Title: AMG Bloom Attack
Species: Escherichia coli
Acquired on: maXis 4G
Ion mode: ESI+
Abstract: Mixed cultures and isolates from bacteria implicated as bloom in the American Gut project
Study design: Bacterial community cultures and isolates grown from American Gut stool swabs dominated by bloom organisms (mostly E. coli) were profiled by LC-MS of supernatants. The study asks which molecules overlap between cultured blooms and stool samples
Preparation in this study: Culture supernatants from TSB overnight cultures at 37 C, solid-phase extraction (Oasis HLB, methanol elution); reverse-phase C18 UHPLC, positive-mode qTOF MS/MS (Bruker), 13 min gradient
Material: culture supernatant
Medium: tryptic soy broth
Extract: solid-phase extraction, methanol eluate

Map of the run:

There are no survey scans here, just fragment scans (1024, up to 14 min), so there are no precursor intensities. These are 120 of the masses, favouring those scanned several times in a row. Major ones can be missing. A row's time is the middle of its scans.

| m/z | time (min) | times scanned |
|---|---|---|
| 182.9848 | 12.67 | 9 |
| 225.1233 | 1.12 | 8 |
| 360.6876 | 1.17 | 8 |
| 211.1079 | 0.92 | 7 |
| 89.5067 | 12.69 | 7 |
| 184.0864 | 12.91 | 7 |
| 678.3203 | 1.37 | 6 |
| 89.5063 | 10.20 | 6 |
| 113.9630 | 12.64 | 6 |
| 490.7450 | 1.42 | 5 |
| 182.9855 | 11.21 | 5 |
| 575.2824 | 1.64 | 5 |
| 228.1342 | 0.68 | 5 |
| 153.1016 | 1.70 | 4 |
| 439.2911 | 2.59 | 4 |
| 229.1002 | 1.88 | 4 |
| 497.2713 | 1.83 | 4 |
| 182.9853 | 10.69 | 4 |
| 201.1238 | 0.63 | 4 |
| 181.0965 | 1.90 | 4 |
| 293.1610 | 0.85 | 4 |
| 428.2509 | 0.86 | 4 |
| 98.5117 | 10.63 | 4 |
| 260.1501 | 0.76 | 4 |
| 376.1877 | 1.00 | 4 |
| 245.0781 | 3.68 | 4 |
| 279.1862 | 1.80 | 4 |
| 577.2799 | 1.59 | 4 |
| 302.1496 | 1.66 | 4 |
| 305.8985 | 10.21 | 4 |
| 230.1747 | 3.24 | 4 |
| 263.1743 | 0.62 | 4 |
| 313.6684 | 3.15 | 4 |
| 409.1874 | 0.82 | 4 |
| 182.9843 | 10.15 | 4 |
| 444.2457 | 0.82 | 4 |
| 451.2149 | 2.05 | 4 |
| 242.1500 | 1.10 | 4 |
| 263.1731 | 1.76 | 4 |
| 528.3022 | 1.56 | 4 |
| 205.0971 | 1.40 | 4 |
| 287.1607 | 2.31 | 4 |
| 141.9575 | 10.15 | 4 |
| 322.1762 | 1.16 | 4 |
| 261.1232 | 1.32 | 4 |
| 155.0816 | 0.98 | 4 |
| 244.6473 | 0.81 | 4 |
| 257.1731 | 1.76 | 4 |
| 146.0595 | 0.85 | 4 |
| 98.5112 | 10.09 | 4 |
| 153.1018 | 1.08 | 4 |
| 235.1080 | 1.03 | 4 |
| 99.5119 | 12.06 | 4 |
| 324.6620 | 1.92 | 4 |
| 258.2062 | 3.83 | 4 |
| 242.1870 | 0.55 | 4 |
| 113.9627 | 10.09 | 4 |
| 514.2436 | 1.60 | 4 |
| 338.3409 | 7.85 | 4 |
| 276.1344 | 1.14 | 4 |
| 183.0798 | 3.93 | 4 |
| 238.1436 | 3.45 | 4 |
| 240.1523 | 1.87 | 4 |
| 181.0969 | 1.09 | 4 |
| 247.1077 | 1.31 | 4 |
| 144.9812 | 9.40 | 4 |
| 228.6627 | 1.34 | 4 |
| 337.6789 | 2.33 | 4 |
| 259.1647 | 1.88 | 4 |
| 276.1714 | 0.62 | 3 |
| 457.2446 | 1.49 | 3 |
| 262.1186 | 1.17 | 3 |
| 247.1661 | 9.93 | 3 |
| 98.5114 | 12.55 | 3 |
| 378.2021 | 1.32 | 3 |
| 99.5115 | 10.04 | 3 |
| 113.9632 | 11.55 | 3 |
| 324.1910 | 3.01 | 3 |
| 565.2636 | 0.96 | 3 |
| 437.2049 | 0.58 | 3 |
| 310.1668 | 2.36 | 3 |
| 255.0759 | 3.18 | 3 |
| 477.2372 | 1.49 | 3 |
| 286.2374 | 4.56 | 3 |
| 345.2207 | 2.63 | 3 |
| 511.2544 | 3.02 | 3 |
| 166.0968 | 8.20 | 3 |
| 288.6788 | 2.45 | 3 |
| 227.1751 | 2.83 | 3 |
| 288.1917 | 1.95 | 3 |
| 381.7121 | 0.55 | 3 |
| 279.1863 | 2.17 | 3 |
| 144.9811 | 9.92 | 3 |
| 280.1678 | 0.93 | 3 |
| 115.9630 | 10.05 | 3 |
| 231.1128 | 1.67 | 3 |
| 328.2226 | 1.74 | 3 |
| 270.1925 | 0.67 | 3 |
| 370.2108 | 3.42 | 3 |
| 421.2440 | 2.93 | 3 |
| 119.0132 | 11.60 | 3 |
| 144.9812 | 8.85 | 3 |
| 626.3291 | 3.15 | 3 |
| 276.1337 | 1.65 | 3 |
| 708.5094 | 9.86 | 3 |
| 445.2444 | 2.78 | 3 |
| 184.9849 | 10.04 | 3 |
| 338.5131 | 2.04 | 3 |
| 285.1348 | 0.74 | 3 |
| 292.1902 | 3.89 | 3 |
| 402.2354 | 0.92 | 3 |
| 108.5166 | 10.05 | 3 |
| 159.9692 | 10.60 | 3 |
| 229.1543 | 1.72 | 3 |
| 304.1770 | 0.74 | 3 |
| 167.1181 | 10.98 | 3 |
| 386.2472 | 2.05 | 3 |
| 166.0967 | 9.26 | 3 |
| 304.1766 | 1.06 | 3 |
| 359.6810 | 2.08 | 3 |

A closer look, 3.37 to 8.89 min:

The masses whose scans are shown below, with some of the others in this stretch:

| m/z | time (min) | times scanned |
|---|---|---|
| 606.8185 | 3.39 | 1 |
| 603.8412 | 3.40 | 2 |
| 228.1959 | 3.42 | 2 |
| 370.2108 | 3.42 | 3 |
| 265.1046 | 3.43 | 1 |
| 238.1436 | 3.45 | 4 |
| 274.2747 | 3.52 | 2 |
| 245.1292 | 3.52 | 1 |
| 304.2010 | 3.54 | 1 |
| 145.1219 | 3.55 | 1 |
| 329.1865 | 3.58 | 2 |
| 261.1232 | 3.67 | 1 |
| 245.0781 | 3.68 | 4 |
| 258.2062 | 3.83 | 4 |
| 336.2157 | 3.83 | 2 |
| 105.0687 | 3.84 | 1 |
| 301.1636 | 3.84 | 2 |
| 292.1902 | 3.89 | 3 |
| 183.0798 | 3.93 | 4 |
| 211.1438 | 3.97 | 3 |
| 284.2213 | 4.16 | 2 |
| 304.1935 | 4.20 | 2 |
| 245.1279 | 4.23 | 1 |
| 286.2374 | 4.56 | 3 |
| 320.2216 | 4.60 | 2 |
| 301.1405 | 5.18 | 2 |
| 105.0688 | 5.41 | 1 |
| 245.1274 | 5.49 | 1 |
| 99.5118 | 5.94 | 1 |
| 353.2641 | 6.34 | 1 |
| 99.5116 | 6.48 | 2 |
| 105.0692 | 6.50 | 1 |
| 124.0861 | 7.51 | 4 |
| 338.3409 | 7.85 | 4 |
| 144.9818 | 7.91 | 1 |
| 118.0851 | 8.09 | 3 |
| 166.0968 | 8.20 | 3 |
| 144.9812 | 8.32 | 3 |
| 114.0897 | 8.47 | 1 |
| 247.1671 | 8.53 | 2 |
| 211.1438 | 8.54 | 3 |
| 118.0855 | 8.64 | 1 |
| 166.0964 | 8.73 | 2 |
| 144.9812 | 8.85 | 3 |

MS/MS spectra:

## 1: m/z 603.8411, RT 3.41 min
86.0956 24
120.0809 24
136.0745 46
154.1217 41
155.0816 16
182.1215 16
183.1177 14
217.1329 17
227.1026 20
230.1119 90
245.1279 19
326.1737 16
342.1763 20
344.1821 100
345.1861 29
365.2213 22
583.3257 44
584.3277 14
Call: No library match. No confident formula. Fragments with one fitting formula: 120.0809 C8H10N+, 86.0956 C5H12N+.

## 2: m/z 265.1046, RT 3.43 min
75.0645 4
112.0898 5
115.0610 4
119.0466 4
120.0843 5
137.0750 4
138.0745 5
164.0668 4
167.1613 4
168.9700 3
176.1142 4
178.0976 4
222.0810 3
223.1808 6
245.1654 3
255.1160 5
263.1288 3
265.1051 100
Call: Tentative composition C12H18NaO5+. This ion alone may not settle the call.

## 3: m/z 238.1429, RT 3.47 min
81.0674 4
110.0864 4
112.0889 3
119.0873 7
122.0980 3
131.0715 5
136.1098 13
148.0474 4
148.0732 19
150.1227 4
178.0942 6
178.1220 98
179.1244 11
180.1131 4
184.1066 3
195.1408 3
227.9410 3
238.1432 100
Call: Ion C13H20NO3+, likely [M+H]+ of C13H19NO3; structure open. This scan alone may not settle the call.
Annotated peaks: 178.1220: C11H16NO+ (loss of C2H4O2); 238.1432: C13H20NO3+ (precursor)

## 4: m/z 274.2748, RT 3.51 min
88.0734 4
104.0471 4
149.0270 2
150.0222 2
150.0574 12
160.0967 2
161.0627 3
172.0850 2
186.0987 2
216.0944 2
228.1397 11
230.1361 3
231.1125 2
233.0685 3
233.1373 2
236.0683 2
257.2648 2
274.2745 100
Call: Tentative composition C16H36NO2+. This scan alone may not settle the call.

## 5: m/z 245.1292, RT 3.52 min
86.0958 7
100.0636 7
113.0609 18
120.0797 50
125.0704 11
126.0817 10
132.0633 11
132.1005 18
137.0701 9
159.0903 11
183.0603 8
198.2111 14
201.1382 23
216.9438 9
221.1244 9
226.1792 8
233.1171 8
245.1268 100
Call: Composition C14H17N2O2+; not identified further. This scan alone may not settle the call.

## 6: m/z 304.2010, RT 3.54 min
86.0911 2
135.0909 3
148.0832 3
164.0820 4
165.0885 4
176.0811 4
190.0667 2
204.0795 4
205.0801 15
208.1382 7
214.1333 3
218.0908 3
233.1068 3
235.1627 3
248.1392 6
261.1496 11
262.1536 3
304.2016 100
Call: Tentative composition C17H26N3O2+. This scan alone may not settle the call.

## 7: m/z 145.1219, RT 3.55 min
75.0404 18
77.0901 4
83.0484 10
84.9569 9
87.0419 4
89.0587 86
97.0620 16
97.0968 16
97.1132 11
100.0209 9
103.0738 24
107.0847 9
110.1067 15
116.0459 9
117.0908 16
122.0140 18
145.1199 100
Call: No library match. Candidate ion formulas, none certain: C8H17O2+ 0.18. Precursor loses C2H4 to 117.0908, C3H6 to 103.0738, C4H8 to 89.0587. Fragments with one fitting formula: 117.0908 C6H13O2+, 89.0587 C4H9O2+.

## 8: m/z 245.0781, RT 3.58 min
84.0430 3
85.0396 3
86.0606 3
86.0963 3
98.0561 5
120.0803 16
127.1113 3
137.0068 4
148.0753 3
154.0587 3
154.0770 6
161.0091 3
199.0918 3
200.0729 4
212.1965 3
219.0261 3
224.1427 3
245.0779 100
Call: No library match. No confident formula. Fragments with one fitting formula: 86.0963 C5H12N+, 86.0606 C4H8NO+, 85.0396 C3H5N2O+.

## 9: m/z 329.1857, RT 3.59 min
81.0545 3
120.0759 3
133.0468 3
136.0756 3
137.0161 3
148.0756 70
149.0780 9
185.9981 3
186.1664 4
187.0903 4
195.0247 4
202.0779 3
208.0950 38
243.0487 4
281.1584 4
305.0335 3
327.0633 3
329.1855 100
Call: Ion C19H25N2O3+, likely [M+H]+ of C19H24N2O3; structure open.
Annotated peaks: 136.0756: C8H10NO+; 148.0756: C9H10NO+; 208.0950: C11H14NO3+; 329.1855: C19H25N2O3+ (precursor)

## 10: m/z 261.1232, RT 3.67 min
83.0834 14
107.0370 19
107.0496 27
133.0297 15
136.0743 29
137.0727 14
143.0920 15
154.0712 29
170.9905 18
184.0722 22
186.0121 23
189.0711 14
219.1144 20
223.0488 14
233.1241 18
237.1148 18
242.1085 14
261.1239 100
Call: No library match. No confident formula. Fragments with one fitting formula: 107.0496 C7H7O+.

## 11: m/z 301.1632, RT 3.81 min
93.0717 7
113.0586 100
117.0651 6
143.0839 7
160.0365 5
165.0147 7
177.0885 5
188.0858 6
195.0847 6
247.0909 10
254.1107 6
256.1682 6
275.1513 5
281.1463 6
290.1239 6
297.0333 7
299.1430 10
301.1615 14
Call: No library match. Candidate ion formulas, none certain: C15H25O6+ 0.10. Fragments with one fitting formula: 117.0651 C4H9N2O2+.

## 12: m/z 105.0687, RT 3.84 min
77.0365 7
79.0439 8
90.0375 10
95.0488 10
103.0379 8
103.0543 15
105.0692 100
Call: Tentative composition C8H9+.

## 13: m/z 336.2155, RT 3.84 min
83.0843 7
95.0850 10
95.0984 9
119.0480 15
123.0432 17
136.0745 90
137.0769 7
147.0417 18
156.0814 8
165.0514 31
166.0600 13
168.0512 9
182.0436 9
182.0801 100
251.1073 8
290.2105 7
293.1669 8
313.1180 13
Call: [M+H]+ of C19H29NO4; probably C10:0 N-Acyl Tyrosine, CCCCCCCCCC(=O)NC(Cc1ccc(O)cc1)C(=O)O or a near isomer. This scan alone may not settle the call.
Chance of each structure for C19H29NO4 [M+H]+: C10:0 N-Acyl Tyrosine, CCCCCCCCCC(=O)NC(Cc1ccc(O)cc1)C(=O)O: 35%; not listed: 65%
Annotated peaks: 83.0843: C6H11+; 95.0850: C7H11+; 119.0480: C8H7O+; 123.0432: C7H7O2+; 136.0745: C8H10NO+; 182.0436: C8H8NO4+; 182.0801: C9H12NO3+; 290.2105: C18H28NO2+ (loss of CH2O2)

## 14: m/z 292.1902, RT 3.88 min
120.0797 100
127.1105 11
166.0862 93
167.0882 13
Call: Tentatively Phe-C8:0, CCCCCCCC(=O)NC(Cc1ccccc1)C(=O)O (C17H25NO3, [M+H]+). Class: Carboxylic acids and derivatives.
Chance of each structure for C17H25NO3 [M+H]+: Phe-C8:0, CCCCCCCC(=O)NC(Cc1ccccc1)C(=O)O: 53%; not listed: 47%
Annotated peaks: 120.0797: C8H10N+; 127.1105: C8H15O+; 166.0862: C9H12NO2+

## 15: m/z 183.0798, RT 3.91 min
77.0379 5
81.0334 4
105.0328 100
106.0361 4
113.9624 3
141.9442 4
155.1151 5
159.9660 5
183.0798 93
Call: Tentatively Benzophenone, O=C(c1ccccc1)c1ccccc1 (C13H10O, [M+H]+). This scan alone may not settle the call.
Chance of each structure for C13H10O [M+H]+: Benzophenone, O=C(c1ccccc1)c1ccccc1: 53%; not listed: 47%
Annotated peaks: 77.0379: C6H5+; 105.0328: C7H5O+ (loss of C6H6); 183.0798: C13H11O+ (precursor)

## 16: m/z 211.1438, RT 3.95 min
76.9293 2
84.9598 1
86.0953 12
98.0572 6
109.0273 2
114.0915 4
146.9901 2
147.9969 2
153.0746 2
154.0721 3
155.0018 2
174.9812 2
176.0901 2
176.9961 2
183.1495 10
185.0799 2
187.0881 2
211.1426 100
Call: Tentatively Cyclo(proline-leucine), CC(C)CC1NC(=O)C2CCCN2C1=O or a related isomer (C11H18N2O2, [M+H]+).

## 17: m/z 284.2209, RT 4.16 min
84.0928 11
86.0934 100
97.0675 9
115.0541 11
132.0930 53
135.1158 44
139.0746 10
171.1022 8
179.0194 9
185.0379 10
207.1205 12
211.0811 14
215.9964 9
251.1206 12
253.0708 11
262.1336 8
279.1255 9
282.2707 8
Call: Composition C16H30NO3+; not identified further. This scan alone may not settle the call. Much of the strong signal is not assigned to this ion.

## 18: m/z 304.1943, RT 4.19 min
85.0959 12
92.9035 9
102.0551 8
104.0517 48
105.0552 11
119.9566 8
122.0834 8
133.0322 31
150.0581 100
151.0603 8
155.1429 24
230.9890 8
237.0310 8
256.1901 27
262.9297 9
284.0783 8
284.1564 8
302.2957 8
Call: [M+H]+ of C15H29NO3S; probably 2-(decanoylamino)-4-methylsulfanylbutanoic acid, CCCCCCCCCC(=O)NC(CCSC)C(=O)O or a near isomer. Class: Carboxylic acids and derivatives.
Chance of each structure for C15H29NO3S [M+H]+: 2-(decanoylamino)-4-methylsulfanylbutanoic acid, CCCCCCCCCC(=O)NC(CCSC)C(=O)O: 43%; not listed: 57%
Annotated peaks: 102.0551: C4H8NO2+; 104.0517: C4H10NS+; 150.0581: C5H12NO2S+; 155.1429: C10H19O+; 256.1901: C14H26NO3+ (loss of CH4S)

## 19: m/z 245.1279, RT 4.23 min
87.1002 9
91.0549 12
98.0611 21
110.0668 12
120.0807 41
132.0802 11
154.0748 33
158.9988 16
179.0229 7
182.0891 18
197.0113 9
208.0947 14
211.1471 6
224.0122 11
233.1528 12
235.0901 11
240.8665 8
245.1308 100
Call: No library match. No confident formula. Fragments with one fitting formula: 132.0802 C9H10N+, 120.0807 C8H10N+.

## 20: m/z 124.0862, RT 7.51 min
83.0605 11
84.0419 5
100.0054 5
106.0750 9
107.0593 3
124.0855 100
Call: Tentative composition C6H10N3+.

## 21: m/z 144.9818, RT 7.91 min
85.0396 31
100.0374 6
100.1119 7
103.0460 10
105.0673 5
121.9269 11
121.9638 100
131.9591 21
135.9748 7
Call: Tentative composition C5H2N2NaS+. Much of the strong signal is not assigned to this ion.

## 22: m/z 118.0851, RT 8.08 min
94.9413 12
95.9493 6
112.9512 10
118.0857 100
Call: Likely inorganic or metal-containing ion. This scan alone may not settle the call.

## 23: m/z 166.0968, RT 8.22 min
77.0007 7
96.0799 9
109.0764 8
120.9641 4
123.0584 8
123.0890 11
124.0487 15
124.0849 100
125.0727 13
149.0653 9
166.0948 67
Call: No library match. No confident formula. Precursor loses C2H2O to 124.0849, C3H6 to 124.0487. Fragments with one fitting formula: 109.0764 C6H9N2+, 96.0799 C6H10N+.

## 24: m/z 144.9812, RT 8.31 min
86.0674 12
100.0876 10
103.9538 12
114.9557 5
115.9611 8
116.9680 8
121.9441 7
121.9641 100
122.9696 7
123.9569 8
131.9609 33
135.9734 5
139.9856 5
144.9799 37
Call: Likely inorganic or metal-containing ion.

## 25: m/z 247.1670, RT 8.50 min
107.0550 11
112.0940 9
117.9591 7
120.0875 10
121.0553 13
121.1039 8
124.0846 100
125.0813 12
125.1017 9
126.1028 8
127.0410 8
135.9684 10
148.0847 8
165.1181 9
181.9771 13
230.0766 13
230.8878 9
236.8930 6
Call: Tentative composition C12H19N6+. Much of the strong signal is not assigned to this ion.

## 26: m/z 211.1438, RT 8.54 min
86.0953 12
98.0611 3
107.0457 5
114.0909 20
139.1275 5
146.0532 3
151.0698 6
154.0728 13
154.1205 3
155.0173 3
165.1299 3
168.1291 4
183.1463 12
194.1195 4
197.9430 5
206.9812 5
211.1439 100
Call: [M+H]+ of C11H18N2O2; probably Cyclo(proline-leucine), CC(C)CC1NC(=O)C2CCCN2C1=O or a near isomer.

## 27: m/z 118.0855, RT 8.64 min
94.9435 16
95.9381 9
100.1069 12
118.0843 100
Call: Tentative composition C5H12NO2+.

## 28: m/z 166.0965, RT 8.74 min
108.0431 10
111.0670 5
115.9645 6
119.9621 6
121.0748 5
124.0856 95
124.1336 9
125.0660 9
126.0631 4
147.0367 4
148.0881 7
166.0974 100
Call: Ion C8H12N3O+, likely [M+H]+ of C8H11N3O; structure open. This scan alone may not settle the call.
Annotated peaks: 108.0431: C6H6NO+ (loss of C2H6N2); 121.0748: C7H9N2+ (loss of CH3NO); 124.0856: C6H10N3+ (loss of C2H2O); 166.0974: C8H12N3O+ (precursor)

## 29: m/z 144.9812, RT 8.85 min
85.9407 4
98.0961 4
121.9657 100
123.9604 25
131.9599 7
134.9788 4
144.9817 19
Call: Likely inorganic or metal-containing ion.

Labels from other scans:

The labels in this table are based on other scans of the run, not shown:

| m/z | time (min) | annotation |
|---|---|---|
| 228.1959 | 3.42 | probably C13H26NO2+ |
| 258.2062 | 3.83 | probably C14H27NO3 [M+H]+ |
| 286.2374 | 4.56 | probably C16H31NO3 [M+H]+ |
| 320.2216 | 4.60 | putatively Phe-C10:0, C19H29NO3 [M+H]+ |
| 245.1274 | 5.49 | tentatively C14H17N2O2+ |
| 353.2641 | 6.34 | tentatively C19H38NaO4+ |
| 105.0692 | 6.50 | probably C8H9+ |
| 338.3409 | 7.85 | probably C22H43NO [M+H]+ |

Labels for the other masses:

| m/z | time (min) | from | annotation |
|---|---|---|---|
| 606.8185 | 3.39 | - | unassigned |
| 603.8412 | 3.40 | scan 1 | unassigned |
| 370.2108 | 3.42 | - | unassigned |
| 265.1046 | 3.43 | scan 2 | tentatively C12H18NaO5+ |
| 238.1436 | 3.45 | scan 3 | probably C13H19NO3 [M+H]+ |
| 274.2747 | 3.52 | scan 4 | tentatively C16H36NO2+ |
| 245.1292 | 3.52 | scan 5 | probably C14H17N2O2+ |
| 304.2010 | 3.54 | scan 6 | tentatively C17H26N3O2+ |
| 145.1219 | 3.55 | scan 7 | unassigned |
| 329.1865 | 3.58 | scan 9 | probably C19H24N2O3 [M+H]+ |
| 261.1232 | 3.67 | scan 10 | unassigned |
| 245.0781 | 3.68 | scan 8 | unassigned |
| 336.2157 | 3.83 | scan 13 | likely C10:0 N-Acyl Tyrosine or an isomer, C19H29NO4 [M+H]+ |
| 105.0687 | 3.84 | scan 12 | tentatively C8H9+ |
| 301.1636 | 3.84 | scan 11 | unassigned |
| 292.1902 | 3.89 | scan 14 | tentatively Phe-C8:0, C17H25NO3 [M+H]+ |
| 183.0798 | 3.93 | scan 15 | tentatively Benzophenone, C13H10O [M+H]+, usually a lab contaminant |
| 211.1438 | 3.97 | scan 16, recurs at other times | tentatively Cyclo(proline-leucine) or an isomer, C11H18N2O2 [M+H]+ (perhaps background, or a peak's tail) |
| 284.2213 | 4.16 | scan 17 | probably C16H30NO3+ (the spectrum may be mixed) |
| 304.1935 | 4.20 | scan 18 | likely 2-(decanoylamino)-4-methylsulfanylbutanoic acid or an isomer, C15H29NO3S [M+H]+ |
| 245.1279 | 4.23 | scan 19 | unassigned |
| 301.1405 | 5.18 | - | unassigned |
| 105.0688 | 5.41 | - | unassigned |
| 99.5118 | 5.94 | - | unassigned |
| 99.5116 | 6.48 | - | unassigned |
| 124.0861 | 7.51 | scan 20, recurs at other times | tentatively C6H10N3+ (perhaps background, or a peak's tail) |
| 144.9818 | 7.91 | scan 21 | tentatively C5H2N2NaS+ (the spectrum may be mixed) |
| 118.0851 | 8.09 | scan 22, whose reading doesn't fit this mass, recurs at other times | unassigned (perhaps background, or a peak's tail) |
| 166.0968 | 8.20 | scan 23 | unassigned |
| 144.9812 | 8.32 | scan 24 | probably an inorganic or metal-containing ion |
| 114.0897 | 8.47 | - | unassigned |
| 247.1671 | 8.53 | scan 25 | tentatively C12H19N6+ (the spectrum may be mixed) |
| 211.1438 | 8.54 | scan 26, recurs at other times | likely Cyclo(proline-leucine) or an isomer, C11H18N2O2 [M+H]+ (perhaps background, or a peak's tail) |
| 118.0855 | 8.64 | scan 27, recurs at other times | tentatively C5H12NO2+ (perhaps background, or a peak's tail) |
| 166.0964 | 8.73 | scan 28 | probably C8H11N3O [M+H]+ |
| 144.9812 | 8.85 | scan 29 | probably an inorganic or metal-containing ion |